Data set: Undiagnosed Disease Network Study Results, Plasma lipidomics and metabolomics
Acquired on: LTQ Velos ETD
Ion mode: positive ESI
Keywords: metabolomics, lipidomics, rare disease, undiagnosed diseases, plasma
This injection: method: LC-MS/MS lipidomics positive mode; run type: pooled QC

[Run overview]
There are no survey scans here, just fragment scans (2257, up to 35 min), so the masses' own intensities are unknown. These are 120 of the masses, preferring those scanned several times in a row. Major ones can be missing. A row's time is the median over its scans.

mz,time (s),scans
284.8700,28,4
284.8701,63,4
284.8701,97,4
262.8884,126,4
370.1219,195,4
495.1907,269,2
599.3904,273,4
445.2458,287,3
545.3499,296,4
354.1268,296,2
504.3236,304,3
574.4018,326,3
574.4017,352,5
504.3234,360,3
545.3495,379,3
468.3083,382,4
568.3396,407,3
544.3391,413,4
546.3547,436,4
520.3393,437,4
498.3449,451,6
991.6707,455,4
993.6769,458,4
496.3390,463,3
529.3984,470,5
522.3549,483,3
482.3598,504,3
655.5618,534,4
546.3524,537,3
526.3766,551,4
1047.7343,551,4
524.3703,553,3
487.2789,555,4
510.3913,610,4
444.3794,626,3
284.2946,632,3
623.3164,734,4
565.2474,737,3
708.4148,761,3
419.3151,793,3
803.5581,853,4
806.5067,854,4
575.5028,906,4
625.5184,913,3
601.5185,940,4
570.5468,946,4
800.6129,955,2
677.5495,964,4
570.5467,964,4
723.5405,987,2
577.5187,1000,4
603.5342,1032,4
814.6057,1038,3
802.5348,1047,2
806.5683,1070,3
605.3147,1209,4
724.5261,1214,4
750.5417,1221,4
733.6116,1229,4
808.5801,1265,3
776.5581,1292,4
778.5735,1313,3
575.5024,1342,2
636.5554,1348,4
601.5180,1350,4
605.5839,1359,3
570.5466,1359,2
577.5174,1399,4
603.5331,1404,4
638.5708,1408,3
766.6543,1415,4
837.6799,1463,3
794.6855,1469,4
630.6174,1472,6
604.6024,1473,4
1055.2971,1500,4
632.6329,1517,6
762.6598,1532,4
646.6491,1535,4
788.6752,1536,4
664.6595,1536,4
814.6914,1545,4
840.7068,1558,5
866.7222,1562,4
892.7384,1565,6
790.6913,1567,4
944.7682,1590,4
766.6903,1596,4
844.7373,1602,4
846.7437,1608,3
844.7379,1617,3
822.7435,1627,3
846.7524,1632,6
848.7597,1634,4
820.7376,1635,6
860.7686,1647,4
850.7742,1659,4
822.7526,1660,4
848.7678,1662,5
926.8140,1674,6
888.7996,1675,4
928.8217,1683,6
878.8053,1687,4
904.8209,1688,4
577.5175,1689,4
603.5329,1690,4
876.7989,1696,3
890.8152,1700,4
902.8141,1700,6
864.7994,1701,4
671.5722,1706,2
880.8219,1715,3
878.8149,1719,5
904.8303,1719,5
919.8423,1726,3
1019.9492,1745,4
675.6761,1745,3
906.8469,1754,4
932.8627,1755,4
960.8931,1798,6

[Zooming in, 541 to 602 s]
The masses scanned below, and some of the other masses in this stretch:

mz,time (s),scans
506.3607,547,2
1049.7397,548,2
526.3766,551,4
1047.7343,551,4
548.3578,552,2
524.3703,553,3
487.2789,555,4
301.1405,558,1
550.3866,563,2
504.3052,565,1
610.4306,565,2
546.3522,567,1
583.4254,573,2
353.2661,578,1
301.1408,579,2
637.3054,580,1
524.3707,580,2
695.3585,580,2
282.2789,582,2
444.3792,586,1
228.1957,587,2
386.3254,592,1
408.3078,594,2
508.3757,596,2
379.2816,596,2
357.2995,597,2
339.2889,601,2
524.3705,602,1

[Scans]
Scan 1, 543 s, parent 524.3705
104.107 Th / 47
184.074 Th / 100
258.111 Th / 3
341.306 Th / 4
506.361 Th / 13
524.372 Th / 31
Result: Lipid: LPC 18:0 (C26H54NO7P, [M+H]+). Branching and the place of the chain on the backbone are not determined.
Assigned peaks: 104.107 = C5H14NO+; 184.074 = C5H15NO4P+; 506.361 = C26H53NO6P+ loss of H2O; 524.372 = C26H55NO7P+ (precursor)

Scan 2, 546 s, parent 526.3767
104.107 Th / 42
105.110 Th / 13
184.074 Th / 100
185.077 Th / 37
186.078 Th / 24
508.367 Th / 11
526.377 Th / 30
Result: Composition C26H55NO7P+; not identified further. The selected precursor is its M+2 isotope peak. Confidence 0.98.

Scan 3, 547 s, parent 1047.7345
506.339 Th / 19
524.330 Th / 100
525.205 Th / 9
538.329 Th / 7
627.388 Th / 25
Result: Elutes with scan 1, and together they fit one molecule, C26H54NO7P, as [M+H]+ there and [2M+H]+ here. So this ion is probably C52H109N2O14P2+.

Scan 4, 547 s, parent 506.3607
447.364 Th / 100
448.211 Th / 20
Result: Ion formula probably C26H53NO6P+. This scan alone may not settle the call.

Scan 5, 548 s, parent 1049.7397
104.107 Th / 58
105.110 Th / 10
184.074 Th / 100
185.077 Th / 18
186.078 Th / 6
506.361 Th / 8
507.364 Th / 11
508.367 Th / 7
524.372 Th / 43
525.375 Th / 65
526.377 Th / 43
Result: Composition C52H109N2O14P2+; not identified further. The selected precursor is its M+2 isotope peak. Confidence 0.93.

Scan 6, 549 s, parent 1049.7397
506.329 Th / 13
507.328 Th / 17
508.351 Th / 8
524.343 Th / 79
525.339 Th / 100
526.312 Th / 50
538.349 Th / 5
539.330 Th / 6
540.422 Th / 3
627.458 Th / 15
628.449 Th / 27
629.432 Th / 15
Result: Ion formula probably C52H109N2O14P2+. The selected precursor is its M+2 isotope peak.

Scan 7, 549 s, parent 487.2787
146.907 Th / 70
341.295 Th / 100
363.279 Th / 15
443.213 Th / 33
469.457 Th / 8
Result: Likely formula C23H45O7P ([M+Na]+, ion C23H45NaO7P+). This scan alone may not settle the call. Confidence 0.84.
Ranked candidates for C23H45O7P [M+Na]+: CCCCCCCCCCCCCCCCCC(=O)OCC(O)COP1(=O)OCCO1 (in silico) 0.15; not listed 0.85

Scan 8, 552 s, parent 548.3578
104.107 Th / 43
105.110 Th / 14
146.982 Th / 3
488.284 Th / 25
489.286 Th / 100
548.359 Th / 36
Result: Ion formula probably C26H54NNaO7P+. The selected precursor is its M+2 isotope peak.

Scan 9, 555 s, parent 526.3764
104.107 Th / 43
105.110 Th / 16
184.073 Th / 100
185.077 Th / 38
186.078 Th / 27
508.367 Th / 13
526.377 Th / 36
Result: Composition C26H55NO7P+; not identified further. Confidence 0.94. Likely class: Glycerophospholipids. The selected precursor is its M+2 isotope peak.

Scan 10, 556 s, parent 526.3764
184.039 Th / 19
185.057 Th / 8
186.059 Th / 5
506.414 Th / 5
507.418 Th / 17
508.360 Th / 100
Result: Ion formula probably C26H55NO7P+. The selected precursor is its M+2 isotope peak.

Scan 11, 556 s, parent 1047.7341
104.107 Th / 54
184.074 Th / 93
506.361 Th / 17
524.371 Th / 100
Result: This mass peaks at the same time as that of scan 1, and the two masses fit one molecule, C26H54NO7P, as [M+H]+ there and [2M+H]+ here. So this ion is probably C52H109N2O14P2+.
Assigned peaks: 104.107 = C5H14NO+; 184.074 = C5H15NO4P+; 506.361 = C26H53NO6P+

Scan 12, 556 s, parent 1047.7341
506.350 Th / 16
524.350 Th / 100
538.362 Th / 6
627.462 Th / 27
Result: This mass peaks at the same time as that of scan 1, and together they fit one molecule, C26H54NO7P, as [M+H]+ there and [2M+H]+ here. The ion is then C52H109N2O14P2+.

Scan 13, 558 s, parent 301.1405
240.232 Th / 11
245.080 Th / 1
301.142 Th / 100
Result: Composition C16H22NaO4+; not identified further. Another ion of the same compound would help confirm this.

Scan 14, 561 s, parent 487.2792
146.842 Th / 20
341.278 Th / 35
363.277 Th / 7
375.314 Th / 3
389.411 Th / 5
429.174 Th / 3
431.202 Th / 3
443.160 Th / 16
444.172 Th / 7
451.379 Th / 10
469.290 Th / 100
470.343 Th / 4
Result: Ion formula probably C23H45NaO7P+. This scan alone may not settle the call. Much of the strong signal is not assigned to this ion.

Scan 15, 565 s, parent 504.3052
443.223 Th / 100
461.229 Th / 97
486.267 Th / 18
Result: Ion formula probably C23H48NNaO7P+. This scan alone may not settle the call. Much of the strong signal is not assigned to this ion.

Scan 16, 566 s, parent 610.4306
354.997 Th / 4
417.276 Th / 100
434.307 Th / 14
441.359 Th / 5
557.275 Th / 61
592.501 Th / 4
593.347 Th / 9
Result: Ion formula probably C34H60NO8+. This scan alone may not settle the call.

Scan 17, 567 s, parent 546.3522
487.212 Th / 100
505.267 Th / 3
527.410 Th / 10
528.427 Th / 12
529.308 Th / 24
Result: Ion formula probably C26H54NNaO7P+. Much of the strong signal is not assigned to this ion.

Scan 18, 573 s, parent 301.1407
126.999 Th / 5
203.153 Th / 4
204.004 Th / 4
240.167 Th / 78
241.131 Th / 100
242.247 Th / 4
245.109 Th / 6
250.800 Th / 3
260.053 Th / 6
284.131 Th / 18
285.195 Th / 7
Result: Composition C16H22NaO4+; not identified further. Another ion of the same compound would help confirm this. Much of the strong signal is not assigned to this ion.

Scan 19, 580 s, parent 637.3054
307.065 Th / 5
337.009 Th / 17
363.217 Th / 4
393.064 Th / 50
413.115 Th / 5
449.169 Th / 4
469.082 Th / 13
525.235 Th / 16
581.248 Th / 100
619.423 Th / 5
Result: Ion formula probably C33H51O8P2+. This scan alone may not settle the call.

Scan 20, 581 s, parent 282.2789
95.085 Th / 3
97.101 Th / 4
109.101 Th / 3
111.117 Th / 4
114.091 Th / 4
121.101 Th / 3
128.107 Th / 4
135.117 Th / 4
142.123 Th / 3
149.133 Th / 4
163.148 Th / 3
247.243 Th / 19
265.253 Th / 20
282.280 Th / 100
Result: Tentatively the lipid FA 18:1 amide (C18H35NO, [M+H]+). Confidence 0.61.
Assigned peaks: 95.085 = C7H11+ loss of C11H25NO; 97.101 = C7H13+ loss of C11H23NO; 109.101 = C8H13+ loss of C10H23NO; 111.117 = C8H15+ loss of C10H21NO; 114.091 = C6H12NO+ loss of C12H24; 121.101 = C9H13+; 128.107 = C7H14NO+ loss of C11H22; 135.117 = C10H15+; 142.123 = C8H16NO+ loss of C10H20; 149.133 = C11H17+; 247.243 = C18H31+ loss of H2O + NH3; 265.253 = C18H33O+ loss of NH3; 282.280 = C18H36NO+ (precursor)

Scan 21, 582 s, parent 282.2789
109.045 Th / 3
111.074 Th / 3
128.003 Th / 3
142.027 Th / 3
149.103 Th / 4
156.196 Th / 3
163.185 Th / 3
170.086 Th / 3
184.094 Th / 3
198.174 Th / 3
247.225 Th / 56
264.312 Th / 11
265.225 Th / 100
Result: Ion formula probably C18H36NO+. Much of the strong signal is not assigned to this ion.

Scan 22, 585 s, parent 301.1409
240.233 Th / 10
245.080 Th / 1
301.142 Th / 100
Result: Composition C16H22NaO4+; not identified further. Another ion of the same compound would help confirm this.

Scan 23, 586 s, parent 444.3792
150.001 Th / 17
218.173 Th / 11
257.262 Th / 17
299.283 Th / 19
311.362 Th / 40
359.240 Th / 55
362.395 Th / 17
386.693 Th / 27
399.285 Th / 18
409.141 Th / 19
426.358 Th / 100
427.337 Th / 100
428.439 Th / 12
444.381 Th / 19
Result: Reads as siloxane background ion. This scan alone may not settle the call. Confidence 0.93.

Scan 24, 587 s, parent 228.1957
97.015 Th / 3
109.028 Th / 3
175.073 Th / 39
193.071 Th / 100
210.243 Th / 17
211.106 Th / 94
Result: Ion formula probably C13H26NO2+. This scan alone may not settle the call. Much of the strong signal is not assigned to this ion.

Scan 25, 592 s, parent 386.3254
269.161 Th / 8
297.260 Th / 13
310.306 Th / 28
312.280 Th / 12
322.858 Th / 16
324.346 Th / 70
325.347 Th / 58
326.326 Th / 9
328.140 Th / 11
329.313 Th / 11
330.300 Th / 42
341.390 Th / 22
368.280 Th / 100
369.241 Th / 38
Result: Ion formula probably C22H44NO4+. Much of the strong signal is not assigned to this ion.

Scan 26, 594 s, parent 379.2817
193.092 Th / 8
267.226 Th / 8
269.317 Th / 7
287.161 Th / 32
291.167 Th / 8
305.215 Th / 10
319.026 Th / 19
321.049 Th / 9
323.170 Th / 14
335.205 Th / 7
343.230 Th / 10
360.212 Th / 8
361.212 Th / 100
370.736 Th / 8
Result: Composition C21H40NaO4+; not identified further. Another ion of the same compound would help confirm this. Much of the strong signal is not assigned to this ion.

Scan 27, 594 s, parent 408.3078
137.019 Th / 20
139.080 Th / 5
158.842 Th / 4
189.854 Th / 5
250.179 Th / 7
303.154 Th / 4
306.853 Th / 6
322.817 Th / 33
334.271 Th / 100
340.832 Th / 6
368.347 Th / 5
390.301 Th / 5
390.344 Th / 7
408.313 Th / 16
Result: Ion formula probably C22H43NNaO4+. Another ion of the same compound would help confirm this. Confidence 0.83.
Assigned peaks: 334.271 = C19H37NNaO2+ loss of C3H6O2; 408.313 = C22H43NNaO4+ (precursor)

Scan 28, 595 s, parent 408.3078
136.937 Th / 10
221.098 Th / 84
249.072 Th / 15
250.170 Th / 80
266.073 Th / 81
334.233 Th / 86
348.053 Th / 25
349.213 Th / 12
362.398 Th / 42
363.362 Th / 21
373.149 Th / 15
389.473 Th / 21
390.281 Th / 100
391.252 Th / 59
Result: Ion formula probably C22H43NNaO4+. Another ion of the same compound would help confirm this. Much of the strong signal is not assigned to this ion.

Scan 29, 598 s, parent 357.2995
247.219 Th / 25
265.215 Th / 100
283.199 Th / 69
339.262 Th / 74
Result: Composition C21H41O4+; not identified further. This scan alone may not settle the call. Much of the strong signal is not assigned to this ion.

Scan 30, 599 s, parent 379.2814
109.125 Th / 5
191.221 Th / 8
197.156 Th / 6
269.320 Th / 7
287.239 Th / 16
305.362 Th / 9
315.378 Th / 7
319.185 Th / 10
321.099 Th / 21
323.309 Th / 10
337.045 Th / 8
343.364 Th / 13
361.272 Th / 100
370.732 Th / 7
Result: Ion formula probably C21H40NaO4+. Confidence 0.51.
Assigned peaks: 361.272 = C21H38NaO3+ loss of H2O

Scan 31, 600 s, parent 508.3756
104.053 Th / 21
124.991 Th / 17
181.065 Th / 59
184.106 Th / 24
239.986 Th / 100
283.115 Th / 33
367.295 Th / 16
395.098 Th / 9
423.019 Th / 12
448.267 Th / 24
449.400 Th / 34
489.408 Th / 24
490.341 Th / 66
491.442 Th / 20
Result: Ion formula probably C26H55NO6P+.

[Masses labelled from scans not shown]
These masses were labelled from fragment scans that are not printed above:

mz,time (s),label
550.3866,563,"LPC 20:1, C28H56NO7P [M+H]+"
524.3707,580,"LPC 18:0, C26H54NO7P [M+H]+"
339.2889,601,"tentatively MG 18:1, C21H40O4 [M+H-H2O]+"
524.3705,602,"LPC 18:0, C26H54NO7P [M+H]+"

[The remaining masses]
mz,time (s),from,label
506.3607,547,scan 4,tentatively C26H53NO6P+
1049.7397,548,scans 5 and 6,perhaps an isotope peak of C52H109N2O14P2+
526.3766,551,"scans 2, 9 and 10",perhaps an isotope peak of C26H55NO7P+
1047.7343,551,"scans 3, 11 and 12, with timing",probably [2M+H]+ of the molecule that gives 524.3703 (LPC 18:0)
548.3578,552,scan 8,perhaps an isotope peak of C26H54NNaO7P+
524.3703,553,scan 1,"LPC 18:0, C26H54NO7P [M+H]+"
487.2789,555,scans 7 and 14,probably C23H45O7P [M+Na]+
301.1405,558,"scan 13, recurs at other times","probably C16H22NaO4+ (perhaps background, or a peak's tail)"
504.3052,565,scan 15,tentatively C23H48NNaO7P+ (the spectrum may be mixed)
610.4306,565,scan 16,tentatively C34H60NO8+
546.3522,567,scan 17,tentatively C26H54NNaO7P+ (the spectrum may be mixed)
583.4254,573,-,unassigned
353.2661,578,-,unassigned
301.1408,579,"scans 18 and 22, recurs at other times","probably C16H22NaO4+ (the spectrum may be mixed) (perhaps background, or a peak's tail)"
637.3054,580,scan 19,tentatively C33H51O8P2+
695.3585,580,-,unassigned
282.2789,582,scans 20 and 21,"tentatively FA 18:1 amide, C18H35NO [M+H]+, usually a lab contaminant"
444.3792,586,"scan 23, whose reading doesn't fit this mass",unassigned
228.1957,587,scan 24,tentatively C13H26NO2+ (the spectrum may be mixed)
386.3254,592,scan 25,tentatively C22H44NO4+ (the spectrum may be mixed)
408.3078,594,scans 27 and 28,tentatively C22H43NNaO4+
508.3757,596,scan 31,tentatively C26H55NO6P+
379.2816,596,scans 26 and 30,probably C21H40NaO4+ (the spectrum may be mixed)
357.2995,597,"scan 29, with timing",probably [M+H]+ of the molecule that gives 339.2889 (tentatively MG 18:1)

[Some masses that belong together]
- At 553 s, 2 masses probably come from one molecule, LPC 18:0 (C26H54NO7P): 524.3703 [M+H]+ and 1047.7343 [2M+H]+.
- At 601 s, 2 masses probably come from one molecule, tentatively MG 18:1 (C21H40O4): 339.2889 [M+H-H2O]+ and 357.2995 [M+H]+.